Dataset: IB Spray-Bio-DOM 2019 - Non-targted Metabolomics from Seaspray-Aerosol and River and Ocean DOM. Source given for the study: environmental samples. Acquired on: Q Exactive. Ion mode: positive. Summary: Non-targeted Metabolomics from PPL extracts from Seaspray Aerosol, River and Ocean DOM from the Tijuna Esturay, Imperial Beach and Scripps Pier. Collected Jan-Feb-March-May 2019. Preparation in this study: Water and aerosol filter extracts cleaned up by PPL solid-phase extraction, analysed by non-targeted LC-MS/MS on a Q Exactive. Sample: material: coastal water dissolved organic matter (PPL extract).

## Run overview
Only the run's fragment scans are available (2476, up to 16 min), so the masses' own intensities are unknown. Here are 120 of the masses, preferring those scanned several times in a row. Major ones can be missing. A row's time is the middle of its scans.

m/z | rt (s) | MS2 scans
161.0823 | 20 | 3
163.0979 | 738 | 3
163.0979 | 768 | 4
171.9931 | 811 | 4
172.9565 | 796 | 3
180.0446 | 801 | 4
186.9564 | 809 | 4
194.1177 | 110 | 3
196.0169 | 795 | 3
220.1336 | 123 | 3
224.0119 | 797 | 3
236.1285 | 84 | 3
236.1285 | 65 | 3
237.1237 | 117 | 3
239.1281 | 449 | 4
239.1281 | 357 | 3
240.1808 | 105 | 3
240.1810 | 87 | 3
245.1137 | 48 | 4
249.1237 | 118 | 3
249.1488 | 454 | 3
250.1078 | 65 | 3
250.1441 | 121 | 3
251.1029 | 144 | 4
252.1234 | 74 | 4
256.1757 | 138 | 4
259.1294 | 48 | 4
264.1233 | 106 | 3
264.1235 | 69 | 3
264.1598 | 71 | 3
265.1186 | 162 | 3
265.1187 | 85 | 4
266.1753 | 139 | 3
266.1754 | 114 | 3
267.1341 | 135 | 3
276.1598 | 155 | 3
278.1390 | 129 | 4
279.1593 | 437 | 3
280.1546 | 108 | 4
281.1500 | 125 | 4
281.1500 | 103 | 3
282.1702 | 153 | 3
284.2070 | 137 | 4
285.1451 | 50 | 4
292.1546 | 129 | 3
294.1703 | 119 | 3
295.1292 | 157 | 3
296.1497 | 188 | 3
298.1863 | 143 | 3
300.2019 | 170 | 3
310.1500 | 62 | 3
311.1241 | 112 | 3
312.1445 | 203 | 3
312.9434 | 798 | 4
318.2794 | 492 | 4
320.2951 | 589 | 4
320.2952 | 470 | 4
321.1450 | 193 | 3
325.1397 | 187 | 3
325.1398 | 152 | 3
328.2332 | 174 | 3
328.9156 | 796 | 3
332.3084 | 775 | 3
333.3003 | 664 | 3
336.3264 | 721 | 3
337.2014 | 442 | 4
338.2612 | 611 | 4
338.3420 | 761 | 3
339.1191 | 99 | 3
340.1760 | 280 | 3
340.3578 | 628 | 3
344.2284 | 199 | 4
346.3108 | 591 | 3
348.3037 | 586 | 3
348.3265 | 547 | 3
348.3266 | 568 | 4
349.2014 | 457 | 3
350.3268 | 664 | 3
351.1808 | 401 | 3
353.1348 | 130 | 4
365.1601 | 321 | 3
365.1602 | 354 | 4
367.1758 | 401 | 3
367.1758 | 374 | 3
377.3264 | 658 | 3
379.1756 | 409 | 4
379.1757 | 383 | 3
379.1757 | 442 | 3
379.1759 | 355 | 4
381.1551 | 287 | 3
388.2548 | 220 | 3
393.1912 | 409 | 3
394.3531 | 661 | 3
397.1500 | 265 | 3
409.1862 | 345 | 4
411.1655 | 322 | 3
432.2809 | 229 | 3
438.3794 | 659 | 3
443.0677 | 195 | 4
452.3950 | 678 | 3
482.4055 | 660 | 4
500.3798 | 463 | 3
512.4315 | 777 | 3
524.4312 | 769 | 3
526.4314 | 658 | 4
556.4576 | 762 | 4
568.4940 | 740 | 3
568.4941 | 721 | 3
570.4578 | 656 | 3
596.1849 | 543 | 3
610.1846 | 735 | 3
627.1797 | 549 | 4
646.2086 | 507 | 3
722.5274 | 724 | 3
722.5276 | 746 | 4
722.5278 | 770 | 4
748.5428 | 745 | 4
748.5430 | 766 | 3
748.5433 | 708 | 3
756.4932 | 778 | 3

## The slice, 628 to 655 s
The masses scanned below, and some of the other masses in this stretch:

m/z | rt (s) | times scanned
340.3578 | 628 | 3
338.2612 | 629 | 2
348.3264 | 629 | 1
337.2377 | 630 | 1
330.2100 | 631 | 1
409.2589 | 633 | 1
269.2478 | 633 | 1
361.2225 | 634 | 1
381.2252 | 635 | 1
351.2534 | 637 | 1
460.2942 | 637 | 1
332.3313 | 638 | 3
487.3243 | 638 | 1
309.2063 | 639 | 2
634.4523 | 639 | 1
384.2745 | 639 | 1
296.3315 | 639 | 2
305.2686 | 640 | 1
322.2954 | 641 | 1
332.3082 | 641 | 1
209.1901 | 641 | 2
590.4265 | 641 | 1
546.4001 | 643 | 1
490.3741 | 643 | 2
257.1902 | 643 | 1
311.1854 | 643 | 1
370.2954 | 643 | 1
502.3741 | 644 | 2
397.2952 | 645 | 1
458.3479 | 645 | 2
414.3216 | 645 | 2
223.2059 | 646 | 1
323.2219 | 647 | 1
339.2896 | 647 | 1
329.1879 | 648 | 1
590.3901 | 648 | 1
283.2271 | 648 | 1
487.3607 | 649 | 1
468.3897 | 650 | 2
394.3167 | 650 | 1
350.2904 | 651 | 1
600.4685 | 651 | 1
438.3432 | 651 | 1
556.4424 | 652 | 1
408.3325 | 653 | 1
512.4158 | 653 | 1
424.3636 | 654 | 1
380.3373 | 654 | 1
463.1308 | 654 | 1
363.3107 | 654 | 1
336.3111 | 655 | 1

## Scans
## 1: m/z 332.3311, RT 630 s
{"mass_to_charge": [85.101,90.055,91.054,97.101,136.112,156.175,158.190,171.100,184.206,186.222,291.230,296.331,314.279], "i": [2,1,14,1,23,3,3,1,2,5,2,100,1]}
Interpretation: Ion formula C23H42N+; adduct and structure open. This scan alone may not settle the call.

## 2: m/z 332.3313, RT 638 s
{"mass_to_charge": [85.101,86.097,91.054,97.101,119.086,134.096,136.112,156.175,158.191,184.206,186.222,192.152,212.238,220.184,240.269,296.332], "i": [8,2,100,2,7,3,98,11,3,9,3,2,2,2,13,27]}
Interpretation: Ion formula C23H42N+; adduct and structure open. Likely class: Benzene and substituted derivatives.
Peaks:
85.101 = C6H13+
91.054 = C7H7+
119.086 = C9H11+
136.112 = C9H14N+ (C14H28 lost)
156.175 = C10H22N+ (C13H20 lost)
184.206 = C12H26N+ (C11H16 lost)
240.269 = C16H34N+ (C7H8 lost)

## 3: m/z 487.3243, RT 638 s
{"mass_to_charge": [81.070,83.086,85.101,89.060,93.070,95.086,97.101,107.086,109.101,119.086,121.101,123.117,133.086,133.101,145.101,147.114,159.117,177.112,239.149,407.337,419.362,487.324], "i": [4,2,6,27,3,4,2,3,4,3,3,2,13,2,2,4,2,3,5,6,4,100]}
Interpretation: Small ions: 159.117 C12H15+, 147.114 C6H15N2O2+, 145.101 C11H13+, 133.101 C10H13+, 133.086 C6H13O3+, 123.117 C9H15+, 121.101 C9H13+, 119.086 C9H11+, 109.101 C8H13+, 107.086 C8H11+, 97.101 C7H13+, 95.086 C7H11+, 93.070 C7H9+, 89.060 C4H9O2+, 85.101 C6H13+, 83.086 C6H11+, 81.070 C6H9+. Ranked ion formulas (unconfirmed): C24H48NaO8+, score 0.24; C22H43N6O6+, score 0.10. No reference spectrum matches.

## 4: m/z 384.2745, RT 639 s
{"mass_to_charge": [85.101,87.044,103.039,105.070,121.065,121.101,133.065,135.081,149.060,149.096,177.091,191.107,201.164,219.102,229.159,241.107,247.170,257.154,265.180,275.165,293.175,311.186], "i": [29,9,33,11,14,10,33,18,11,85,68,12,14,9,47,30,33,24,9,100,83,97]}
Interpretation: Ion C21H38NO5+, likely [M+NH4]+ of C21H34O5; structure open.
Peaks:
85.101 = C6H13+
87.044 = C4H7O2+
103.039 = C4H7O3+
105.070 = C8H9+
121.065 = C8H9O+
121.101 = C9H13+
133.065 = C9H9O+
135.081 = C9H11O+
149.060 = C9H9O2+
149.096 = C10H13O+
177.091 = C11H13O2+
191.107 = C12H15O2+
201.164 = C15H21+
241.107 = C12H17O5+ (C9H21N lost)
265.180 = C16H25O3+ (C5H13NO2 lost)
311.186 = C17H27O5+ (C4H11N lost)

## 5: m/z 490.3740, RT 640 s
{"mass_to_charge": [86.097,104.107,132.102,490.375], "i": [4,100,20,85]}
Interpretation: [M+H]+ of C26H51NO7; probably LDGCC 16:0, CCCCCCCCCCCCCCCC(=O)OCC(O)COC(OCC[N+](C)(C)C)C(=O)[O-] or a near isomer.
Peaks:
104.107 = C5H14NO+
132.102 = C6H14NO2+
490.375 = precursor

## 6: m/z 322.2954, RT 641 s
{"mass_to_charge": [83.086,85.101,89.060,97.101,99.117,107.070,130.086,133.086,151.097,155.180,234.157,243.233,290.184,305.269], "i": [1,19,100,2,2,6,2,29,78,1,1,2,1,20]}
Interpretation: Tentatively 2-[2-(2-undecoxyethoxy)ethoxy]ethanol, CCCCCCCCCCCOCCOCCOCCO or a related isomer (C17H36O4, [M+NH4]+).
Peaks:
85.101 = C6H13+
107.070 = C4H11O3+
151.097 = C6H15O4+ (C11H25N lost)
305.269 = C17H37O4+ (NH3 lost)

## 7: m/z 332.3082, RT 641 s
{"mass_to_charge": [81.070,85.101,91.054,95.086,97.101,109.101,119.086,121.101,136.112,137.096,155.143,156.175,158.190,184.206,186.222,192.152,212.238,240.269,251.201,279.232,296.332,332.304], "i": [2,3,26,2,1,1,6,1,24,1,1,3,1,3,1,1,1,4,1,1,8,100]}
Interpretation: Mass differences fit HCl to 296.332. Small ions: 156.175 C10H22N+, 119.086 C9H11+, 95.086 C7H11+, 91.054 C7H7+, 85.101 C6H13+, 81.070 C6H9+. No confident formula. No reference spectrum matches.

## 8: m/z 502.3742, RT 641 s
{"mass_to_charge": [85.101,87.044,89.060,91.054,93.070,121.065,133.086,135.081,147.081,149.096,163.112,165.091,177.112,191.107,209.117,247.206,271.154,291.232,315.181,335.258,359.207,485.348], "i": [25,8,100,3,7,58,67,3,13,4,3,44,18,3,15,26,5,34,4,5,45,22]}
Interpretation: Ion C27H52NO7+, likely [M+NH4]+ of C27H48O7; structure open. Likely class: Benzene and substituted derivatives.
Ranked candidates for C27H48O7 [M+NH4]+:
CCCCCCC(C)(C)c1ccc(OCCOCCOCCOCCOCCOCCO)cc1, p=0.21
CCCCCCCCCc1ccc(OCCOCCOCCOCCOCCOCCO)cc1, p=0.14
none of these, p=0.65
Peaks:
85.101 = C6H13+
87.044 = C4H7O2+
93.070 = C7H9+
121.065 = C8H9O+
147.081 = C10H11O+
165.091 = C10H13O2+
209.117 = C12H17O3+
247.206 = C17H27O+
271.154 = C14H23O5+
359.207 = C18H31O7+ (C9H21N lost)
485.348 = C27H49O7+ (NH3 lost)

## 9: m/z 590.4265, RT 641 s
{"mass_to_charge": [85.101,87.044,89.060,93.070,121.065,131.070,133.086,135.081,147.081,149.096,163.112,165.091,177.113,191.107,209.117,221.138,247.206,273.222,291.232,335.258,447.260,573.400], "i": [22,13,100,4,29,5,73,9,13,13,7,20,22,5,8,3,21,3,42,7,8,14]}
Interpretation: Tentatively CCCCCCCCCc1ccc(OCCOCCOCCOCCOCCOCCOCCOCCO)cc1 or a related isomer (C31H56O9, [M+NH4]+).
Ranked candidates for C31H56O9 [M+NH4]+:
CCCCCCCCCc1ccc(OCCOCCOCCOCCOCCOCCOCCOCCO)cc1, p=0.30
CCCCCCC(C)(C)c1ccc(OCCOCCOCCOCCOCCOCCOCCOCCO)cc1, p=0.20
none of these, p=0.50
Peaks:
85.101 = C6H13+
87.044 = C4H7O2+
93.070 = C7H9+
121.065 = C8H9O+
131.070 = C6H11O3+
135.081 = C9H11O+
147.081 = C10H11O+
149.096 = C10H13O+
163.112 = C11H15O+
165.091 = C10H13O2+
191.107 = C12H15O2+
209.117 = C12H17O3+
247.206 = C17H27O+
291.232 = C19H31O2+
447.260 = C22H39O9+ (C9H21N lost)
573.400 = C31H57O9+ (NH3 lost)

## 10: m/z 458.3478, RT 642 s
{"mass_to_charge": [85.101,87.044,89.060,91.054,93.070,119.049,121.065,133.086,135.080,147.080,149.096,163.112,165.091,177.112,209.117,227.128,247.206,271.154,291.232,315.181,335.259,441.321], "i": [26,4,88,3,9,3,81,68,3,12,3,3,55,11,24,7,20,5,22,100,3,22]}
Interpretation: Ion C25H48NO6+, likely [M+NH4]+ of C25H44O6; structure open. Likely class: Benzene and substituted derivatives.
Ranked candidates for C25H44O6 [M+NH4]+:
CCCCCCC(C)(C)c1ccc(OCCOCCOCCOCCOCCO)cc1, p=0.28
CCCCCCCCCc1ccc(OCCOCCOCCOCCOCCO)cc1, p=0.14
none of these, p=0.58
Peaks:
85.101 = C6H13+
93.070 = C7H9+
121.065 = C8H9O+
147.080 = C10H11O+
165.091 = C10H13O2+
209.117 = C12H17O3+
227.128 = C12H19O4+
247.206 = C17H27O+
271.154 = C14H23O5+ (C11H25NO lost)
315.181 = C16H27O6+ (C9H21N lost)
441.321 = C25H45O6+ (NH3 lost)

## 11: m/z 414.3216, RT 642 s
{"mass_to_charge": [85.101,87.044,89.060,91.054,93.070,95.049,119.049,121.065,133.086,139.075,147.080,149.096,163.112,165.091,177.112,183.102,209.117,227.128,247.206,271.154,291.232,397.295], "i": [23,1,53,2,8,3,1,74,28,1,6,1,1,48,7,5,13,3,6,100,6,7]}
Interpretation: Ion C23H44NO5+, likely [M+NH4]+ of C23H40O5; structure open.
Peaks:
85.101 = C6H13+
93.070 = C7H9+
121.065 = C8H9O+
147.080 = C10H11O+
165.091 = C10H13O2+
183.102 = C10H15O3+
209.117 = C12H17O3+
271.154 = C14H23O5+ (C9H21N lost)
397.295 = C23H41O5+ (NH3 lost)

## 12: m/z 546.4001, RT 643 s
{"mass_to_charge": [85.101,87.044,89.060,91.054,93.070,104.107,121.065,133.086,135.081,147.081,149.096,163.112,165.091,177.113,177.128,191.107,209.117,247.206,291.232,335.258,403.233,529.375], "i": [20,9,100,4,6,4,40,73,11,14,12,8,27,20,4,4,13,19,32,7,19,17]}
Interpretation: Tentatively CCCCCCCCCc1ccc(OCCOCCOCCOCCOCCOCCOCCO)cc1 or a related isomer (C29H52O8, [M+NH4]+). Likely class: Benzene and substituted derivatives.
Ranked candidates for C29H52O8 [M+NH4]+:
CCCCCCCCCc1ccc(OCCOCCOCCOCCOCCOCCOCCO)cc1, p=0.22
CCCCCCC(C)(C)c1ccc(OCCOCCOCCOCCOCCOCCOCCO)cc1, p=0.18
none of these, p=0.60
Peaks:
85.101 = C6H13+
87.044 = C4H7O2+
93.070 = C7H9+
121.065 = C8H9O+
135.081 = C9H11O+
147.081 = C10H11O+
149.096 = C10H13O+
163.112 = C11H15O+
165.091 = C10H13O2+
209.117 = C12H17O3+
247.206 = C17H27O+
291.232 = C19H31O2+
403.233 = C20H35O8+ (C9H21N lost)
529.375 = C29H53O8+ (NH3 lost)

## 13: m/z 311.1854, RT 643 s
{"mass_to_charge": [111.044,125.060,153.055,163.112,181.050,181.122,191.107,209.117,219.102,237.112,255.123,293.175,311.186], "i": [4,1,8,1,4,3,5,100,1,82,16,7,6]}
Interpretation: Ion C17H27O5+, likely [M+H]+ of C17H26O5; structure open.
Peaks:
111.044 = C6H7O2+
153.055 = C8H9O3+ (C9H18O2 lost)
181.050 = C9H9O4+ (C8H18O lost)
191.107 = C12H15O2+ (C5H12O3 lost)
209.117 = C12H17O3+ (C5H10O2 lost)
237.112 = C13H17O4+ (C4H10O lost)
255.123 = C13H19O5+ (C4H8 lost)
293.175 = C17H25O4+ (H2O lost)
311.186 = precursor

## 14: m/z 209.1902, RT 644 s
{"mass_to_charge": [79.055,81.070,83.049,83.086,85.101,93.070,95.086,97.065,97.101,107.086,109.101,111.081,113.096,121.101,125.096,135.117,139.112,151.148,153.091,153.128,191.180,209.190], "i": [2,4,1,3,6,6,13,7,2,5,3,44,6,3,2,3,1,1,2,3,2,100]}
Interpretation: Ion formula C14H25O+; adduct and structure open.
Peaks:
81.070 = C6H9+ (C8H16O lost)
83.086 = C6H11+ (C8H14O lost)
85.101 = C6H13+ (C8H12O lost)
93.070 = C7H9+ (C7H16O lost)
95.086 = C7H11+ (C7H14O lost)
97.065 = C6H9O+ (C8H16 lost)
97.101 = C7H13+ (C7H12O lost)
107.086 = C8H11+ (C6H14O lost)
109.101 = C8H13+ (C6H12O lost)
111.081 = C7H11O+ (C7H14 lost)
113.096 = C7H13O+ (C7H12 lost)
121.101 = C9H13+ (C5H12O lost)
125.096 = C8H13O+ (C6H12 lost)
135.117 = C10H15+ (C4H10O lost)
153.128 = C10H17O+ (C4H8 lost)
191.180 = C14H23+ (H2O lost)
209.190 = precursor

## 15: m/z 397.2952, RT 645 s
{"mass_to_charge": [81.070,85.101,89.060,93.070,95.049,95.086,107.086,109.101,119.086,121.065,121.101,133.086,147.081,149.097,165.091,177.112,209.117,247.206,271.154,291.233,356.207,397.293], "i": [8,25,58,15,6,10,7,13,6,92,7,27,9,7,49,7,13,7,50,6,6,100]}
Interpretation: Comes out with scan 11, and the two masses fit one molecule, C23H40O5, as [M+NH4]+ there and [M+H]+ here. The ion is then C23H41O5+.
Ranked candidates for C23H40O5 [M+H]+:
CCCCCCC(C)(C)c1ccc(OCCOCCOCCOCCO)cc1, p=0.25
nonoxynol 4, CCCCCCCCCc1ccc(OCCOCCOCCOCCO)cc1, p=0.19
none of these, p=0.56
Peaks:
81.070 = C6H9+
85.101 = C6H13+
93.070 = C7H9+
95.049 = C6H7O+
95.086 = C7H11+
107.086 = C8H11+
109.101 = C8H13+
119.086 = C9H11+
121.065 = C8H9O+
121.101 = C9H13+
147.081 = C10H11O+
149.097 = C10H13O+
165.091 = C10H13O2+
209.117 = C12H17O3+ (C11H24O2 lost)
247.206 = C17H27O+ (C6H14O4 lost)
271.154 = C14H23O5+ (C9H18 lost)
291.233 = C19H31O2+ (C4H10O3 lost)
397.293 = precursor

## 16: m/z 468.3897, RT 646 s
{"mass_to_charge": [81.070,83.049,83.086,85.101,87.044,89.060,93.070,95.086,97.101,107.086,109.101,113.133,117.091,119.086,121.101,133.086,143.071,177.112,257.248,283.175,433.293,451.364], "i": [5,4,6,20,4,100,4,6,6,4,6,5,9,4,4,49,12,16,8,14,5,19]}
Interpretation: Ion C24H54NO7+, likely [M+NH4]+ of C24H50O7; structure open. Likely class: Organooxygen compounds.
Ranked candidates for C24H50O7 [M+NH4]+:
Hexaethylene glycol monododecyl ether, CCCCCCCCCCCCOCCOCCOCCOCCOCCOCCO, p=0.38
CCCCCCCCCCC(C)OCCOCCOCCOCCOCCOCCO (in silico), p=0.05
none of these, p=0.57
Peaks:
81.070 = C6H9+
83.049 = C5H7O+
83.086 = C6H11+
85.101 = C6H13+
87.044 = C4H7O2+
95.086 = C7H11+
97.101 = C7H13+
107.086 = C8H11+
109.101 = C8H13+
113.133 = C8H17+
117.091 = C6H13O2+
119.086 = C9H11+
121.101 = C9H13+
143.071 = C7H11O3+
257.248 = C16H33O2+
283.175 = C12H27O7+ (C12H27N lost)
451.364 = C24H51O7+ (NH3 lost)

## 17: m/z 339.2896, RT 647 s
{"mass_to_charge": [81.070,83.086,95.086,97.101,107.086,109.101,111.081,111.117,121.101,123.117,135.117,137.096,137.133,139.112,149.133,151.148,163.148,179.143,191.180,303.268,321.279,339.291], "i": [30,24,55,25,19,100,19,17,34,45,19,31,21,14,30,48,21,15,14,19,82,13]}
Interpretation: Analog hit: FA 18:2 | [M+H]+ | delta +58.0419 | +C3H6O. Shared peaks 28, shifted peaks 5. So [M+H]+ of C21H38O3. The link is tentative.
Peaks:
81.070 = C6H9+
83.086 = C6H11+
95.086 = C7H11+
97.101 = C7H13+
107.086 = C8H11+
109.101 = C8H13+
111.081 = C7H11O+
111.117 = C8H15+
121.101 = C9H13+
123.117 = C9H15+
135.117 = C10H15+
137.096 = C9H13O+
137.133 = C10H17+
139.112 = C9H15O+
149.133 = C11H17+ (C10H22O3 lost)
151.148 = C11H19+ (C10H20O3 lost)
163.148 = C12H19+ (C9H20O3 lost)
179.143 = C12H19O+ (C9H20O2 lost)
303.268 = C21H35O+ (2 H2O lost)
321.279 = C21H37O2+ (H2O lost)
339.291 = precursor

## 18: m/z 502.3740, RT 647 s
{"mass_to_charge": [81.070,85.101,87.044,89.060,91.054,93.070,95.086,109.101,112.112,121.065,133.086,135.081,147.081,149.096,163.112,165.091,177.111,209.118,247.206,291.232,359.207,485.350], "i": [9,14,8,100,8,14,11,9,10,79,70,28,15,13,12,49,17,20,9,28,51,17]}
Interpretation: Ion C27H52NO7+, likely [M+NH4]+ of C27H48O7; structure open. Likely class: Benzene and substituted derivatives.
Ranked candidates for C27H48O7 [M+NH4]+:
CCCCCCC(C)(C)c1ccc(OCCOCCOCCOCCOCCOCCO)cc1, p=0.21
CCCCCCCCCc1ccc(OCCOCCOCCOCCOCCOCCO)cc1, p=0.14
none of these, p=0.65
Peaks:
81.070 = C6H9+
85.101 = C6H13+
87.044 = C4H7O2+
91.054 = C7H7+
93.070 = C7H9+
95.086 = C7H11+
109.101 = C8H13+
121.065 = C8H9O+
135.081 = C9H11O+
147.081 = C10H11O+
149.096 = C10H13O+
163.112 = C11H15O+
165.091 = C10H13O2+
209.118 = C12H17O3+
247.206 = C17H27O+
359.207 = C18H31O7+ (C9H21N lost)

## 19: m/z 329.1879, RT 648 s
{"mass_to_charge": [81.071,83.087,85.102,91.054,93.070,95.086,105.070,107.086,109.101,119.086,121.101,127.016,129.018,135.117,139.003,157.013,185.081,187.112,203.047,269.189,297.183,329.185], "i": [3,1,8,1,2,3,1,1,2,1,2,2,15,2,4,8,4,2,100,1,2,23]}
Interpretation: Ion formula probably C17H30O4P+.
Ranked candidates for C17H29O4P [M+H]+:
CCCCCCCCCc1ccc(OP(=O)(OC)OC)cc1 (in silico), p=0.15
none of these, p=0.85
Peaks:
203.047 = C8H12O4P+ (C9H18 lost)
329.185 = precursor

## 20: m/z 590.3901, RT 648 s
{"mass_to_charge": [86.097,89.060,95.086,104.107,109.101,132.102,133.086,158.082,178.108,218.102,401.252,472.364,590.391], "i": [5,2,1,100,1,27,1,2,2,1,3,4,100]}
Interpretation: Small ions: 132.102 C6H14NO2+, 104.107 C5H14NO+, 86.097 C5H12N+. Ranked ion formulas (unconfirmed): C30H56NO10+, score 0.82. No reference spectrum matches.

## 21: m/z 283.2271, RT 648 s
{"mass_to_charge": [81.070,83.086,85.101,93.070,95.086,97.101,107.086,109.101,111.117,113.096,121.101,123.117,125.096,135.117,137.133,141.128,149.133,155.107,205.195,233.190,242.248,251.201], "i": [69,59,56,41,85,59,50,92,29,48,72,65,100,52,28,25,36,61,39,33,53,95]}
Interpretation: A weak lead: FA 16:2;O methyl ester, C17H30O3, [M+H]+.
Peaks:
81.070 = C6H9+
83.086 = C6H11+
85.101 = C6H13+ (C11H18O3 lost)
93.070 = C7H9+ (C10H22O3 lost)
95.086 = C7H11+ (C10H20O3 lost)
97.101 = C7H13+ (C10H18O3 lost)
107.086 = C8H11+ (C9H20O3 lost)
109.101 = C8H13+ (C9H18O3 lost)
111.117 = C8H15+ (C9H16O3 lost)
113.096 = C7H13O+ (C10H18O2 lost)
121.101 = C9H13+ (C8H18O3 lost)
123.117 = C9H15+ (C8H16O3 lost)
125.096 = C8H13O+ (C9H18O2 lost)
135.117 = C10H15+ (C7H16O3 lost)
137.133 = C10H17+ (C7H14O3 lost)
141.128 = C9H17O+ (C8H14O2 lost)
149.133 = C11H17+ (C6H14O3 lost)
155.107 = C9H15O2+ (C8H16O lost)
205.195 = C15H25+ (C2H6O3 lost)
233.190 = C16H25O+
251.201 = C16H27O2+ (CH4O lost)

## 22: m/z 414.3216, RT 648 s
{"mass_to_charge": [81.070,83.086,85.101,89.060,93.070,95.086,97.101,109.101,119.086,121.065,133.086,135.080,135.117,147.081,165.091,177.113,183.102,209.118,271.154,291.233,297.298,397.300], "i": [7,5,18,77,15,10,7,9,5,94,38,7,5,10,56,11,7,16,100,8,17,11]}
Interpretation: Ion C23H44NO5+, likely [M+NH4]+ of C23H40O5; structure open.
Peaks:
81.070 = C6H9+
83.086 = C6H11+
85.101 = C6H13+
93.070 = C7H9+
95.086 = C7H11+
97.101 = C7H13+
109.101 = C8H13+
119.086 = C9H11+
121.065 = C8H9O+
135.080 = C9H11O+
135.117 = C10H15+
147.081 = C10H11O+
165.091 = C10H13O2+
183.102 = C10H15O3+
209.118 = C12H17O3+
271.154 = C14H23O5+ (C9H21N lost)

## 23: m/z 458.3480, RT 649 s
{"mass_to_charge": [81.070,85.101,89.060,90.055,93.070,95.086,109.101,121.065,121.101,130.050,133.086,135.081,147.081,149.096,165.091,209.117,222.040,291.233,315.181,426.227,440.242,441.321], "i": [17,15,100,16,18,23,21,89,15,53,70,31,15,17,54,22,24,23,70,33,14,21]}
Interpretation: Ion formula C25H48NO6+; adduct and structure open. Likely class: Benzene and substituted derivatives.
Peaks:
81.070 = C6H9+
85.101 = C6H13+
93.070 = C7H9+
95.086 = C7H11+
109.101 = C8H13+
121.065 = C8H9O+
121.101 = C9H13+
135.081 = C9H11O+
147.081 = C10H11O+
149.096 = C10H13O+
165.091 = C10H13O2+
209.117 = C12H17O3+
315.181 = C16H27O6+ (C9H21N lost)
441.321 = C25H45O6+ (NH3 lost)

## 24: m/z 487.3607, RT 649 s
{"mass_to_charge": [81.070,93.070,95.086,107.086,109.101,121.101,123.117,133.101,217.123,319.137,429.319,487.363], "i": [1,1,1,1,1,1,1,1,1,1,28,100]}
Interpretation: Ion formula probably C25H52NaO7+. Another ion of the same compound would help confirm this.
Peaks:
95.086 = C7H11+
107.086 = C8H11+
109.101 = C8H13+
429.319 = C22H46NaO6+ (C3H6O lost)
487.363 = precursor

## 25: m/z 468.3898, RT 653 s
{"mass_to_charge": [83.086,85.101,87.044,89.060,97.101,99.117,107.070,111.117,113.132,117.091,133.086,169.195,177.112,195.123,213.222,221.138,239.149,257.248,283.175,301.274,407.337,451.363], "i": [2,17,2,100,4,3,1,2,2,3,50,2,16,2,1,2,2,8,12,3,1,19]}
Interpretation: Ion C24H54NO7+, likely [M+NH4]+ of C24H50O7; structure open.
Ranked candidates for C24H50O7 [M+NH4]+:
Hexaethylene glycol monododecyl ether, CCCCCCCCCCCCOCCOCCOCCOCCOCCOCCO, p=0.38
CCCCCCCCCCC(C)OCCOCCOCCOCCOCCOCCO (in silico), p=0.05
none of these, p=0.57
Peaks:
85.101 = C6H13+
257.248 = C16H33O2+
283.175 = C12H27O7+ (C12H27N lost)
451.363 = C24H51O7+ (NH3 lost)

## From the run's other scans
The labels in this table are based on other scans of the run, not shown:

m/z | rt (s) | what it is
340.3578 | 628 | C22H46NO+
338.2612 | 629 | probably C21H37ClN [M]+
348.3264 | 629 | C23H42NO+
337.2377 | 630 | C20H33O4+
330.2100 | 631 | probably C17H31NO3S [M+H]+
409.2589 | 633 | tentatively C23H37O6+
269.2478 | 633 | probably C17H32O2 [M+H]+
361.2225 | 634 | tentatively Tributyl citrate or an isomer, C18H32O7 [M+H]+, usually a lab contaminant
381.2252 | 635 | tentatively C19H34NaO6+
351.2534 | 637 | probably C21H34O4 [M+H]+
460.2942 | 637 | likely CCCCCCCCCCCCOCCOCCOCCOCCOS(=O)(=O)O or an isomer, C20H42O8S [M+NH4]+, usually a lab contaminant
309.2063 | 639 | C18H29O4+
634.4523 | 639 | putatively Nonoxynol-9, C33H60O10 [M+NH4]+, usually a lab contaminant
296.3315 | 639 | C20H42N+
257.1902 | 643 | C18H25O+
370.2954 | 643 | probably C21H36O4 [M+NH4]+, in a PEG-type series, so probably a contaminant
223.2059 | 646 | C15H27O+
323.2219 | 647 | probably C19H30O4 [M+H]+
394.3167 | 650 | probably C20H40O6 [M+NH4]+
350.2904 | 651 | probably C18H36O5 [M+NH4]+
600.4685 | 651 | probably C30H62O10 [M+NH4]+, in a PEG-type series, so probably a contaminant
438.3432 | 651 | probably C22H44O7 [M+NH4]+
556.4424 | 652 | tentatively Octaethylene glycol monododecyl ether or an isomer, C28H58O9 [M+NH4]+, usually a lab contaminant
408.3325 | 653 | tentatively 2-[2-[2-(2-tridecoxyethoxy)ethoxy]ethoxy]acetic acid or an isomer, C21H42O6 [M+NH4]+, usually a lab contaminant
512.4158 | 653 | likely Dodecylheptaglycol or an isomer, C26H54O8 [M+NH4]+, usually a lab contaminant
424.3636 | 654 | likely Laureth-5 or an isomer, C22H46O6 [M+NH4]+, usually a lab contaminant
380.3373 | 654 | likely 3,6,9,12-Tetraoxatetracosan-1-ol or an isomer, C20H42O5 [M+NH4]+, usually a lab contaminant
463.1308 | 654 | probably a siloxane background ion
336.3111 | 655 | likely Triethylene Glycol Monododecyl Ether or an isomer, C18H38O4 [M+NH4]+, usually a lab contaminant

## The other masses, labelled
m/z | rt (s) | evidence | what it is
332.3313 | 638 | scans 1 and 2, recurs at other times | probably C23H42N+ (perhaps background, or a peak's tail)
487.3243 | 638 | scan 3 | unknown
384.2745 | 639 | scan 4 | probably C21H34O5 [M+NH4]+
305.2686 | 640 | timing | probably [M+H]+ of the molecule that gives 322.2954 (tentatively 2-[2-(2-undecoxyethoxy)ethoxy]ethanol or an isomer), usually a lab contaminant
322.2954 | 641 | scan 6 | tentatively 2-[2-(2-undecoxyethoxy)ethoxy]ethanol or an isomer, C17H36O4 [M+NH4]+, usually a lab contaminant
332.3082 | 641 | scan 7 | unknown
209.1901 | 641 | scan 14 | C14H25O+
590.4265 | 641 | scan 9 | tentatively CCCCCCCCCc1ccc(OCCOCCOCCOCCOCCOCCOCCOCCO)cc1 or an isomer, C31H56O9 [M+NH4]+, usually a lab contaminant
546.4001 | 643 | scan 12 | tentatively CCCCCCCCCc1ccc(OCCOCCOCCOCCOCCOCCOCCO)cc1 or an isomer, C29H52O8 [M+NH4]+, usually a lab contaminant
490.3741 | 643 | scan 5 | likely LDGCC 16:0 or an isomer, C26H51NO7 [M+H]+
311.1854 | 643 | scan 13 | probably C17H26O5 [M+H]+
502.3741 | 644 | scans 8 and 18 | probably C27H48O7 [M+NH4]+, in a PEG-type series, so probably a contaminant
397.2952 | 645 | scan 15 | probably C23H40O5 [M+H]+
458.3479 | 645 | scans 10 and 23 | probably C25H44O6 [M+NH4]+, in a PEG-type series, so probably a contaminant
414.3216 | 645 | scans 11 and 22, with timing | probably [M+NH4]+ of the molecule that gives 397.2952 (C23H40O5)
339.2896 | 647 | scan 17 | probably C21H38O3 [M+H]+
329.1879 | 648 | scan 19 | tentatively C17H30O4P+
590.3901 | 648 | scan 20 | unknown
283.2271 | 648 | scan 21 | tentatively FA 16:2;O methyl ester, C17H30O3 [M+H]+
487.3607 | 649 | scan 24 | tentatively C25H52NaO7+
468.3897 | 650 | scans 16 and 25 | probably C24H50O7 [M+NH4]+, in a PEG-type series, so probably a contaminant
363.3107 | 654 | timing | probably [M+H]+ of the molecule that gives 380.3373 (likely 3,6,9,12-Tetraoxatetracosan-1-ol or an isomer), usually a lab contaminant

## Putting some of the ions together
- At 641 s, 2 masses probably come from one molecule, tentatively 2-[2-(2-undecoxyethoxy)ethoxy]ethanol or an isomer (C17H36O4), usually a lab contaminant: 322.2954 [M+NH4]+ and 305.2686 [M+H]+.
- At 645 s, 2 masses probably come from one molecule, C23H40O5: 397.2952 [M+H]+ and 414.3216 [M+NH4]+.
- At 654 s, 2 masses probably come from one molecule, likely 3,6,9,12-Tetraoxatetracosan-1-ol or an isomer (C20H42O5), usually a lab contaminant: 380.3373 [M+NH4]+ and 363.3107 [M+H]+.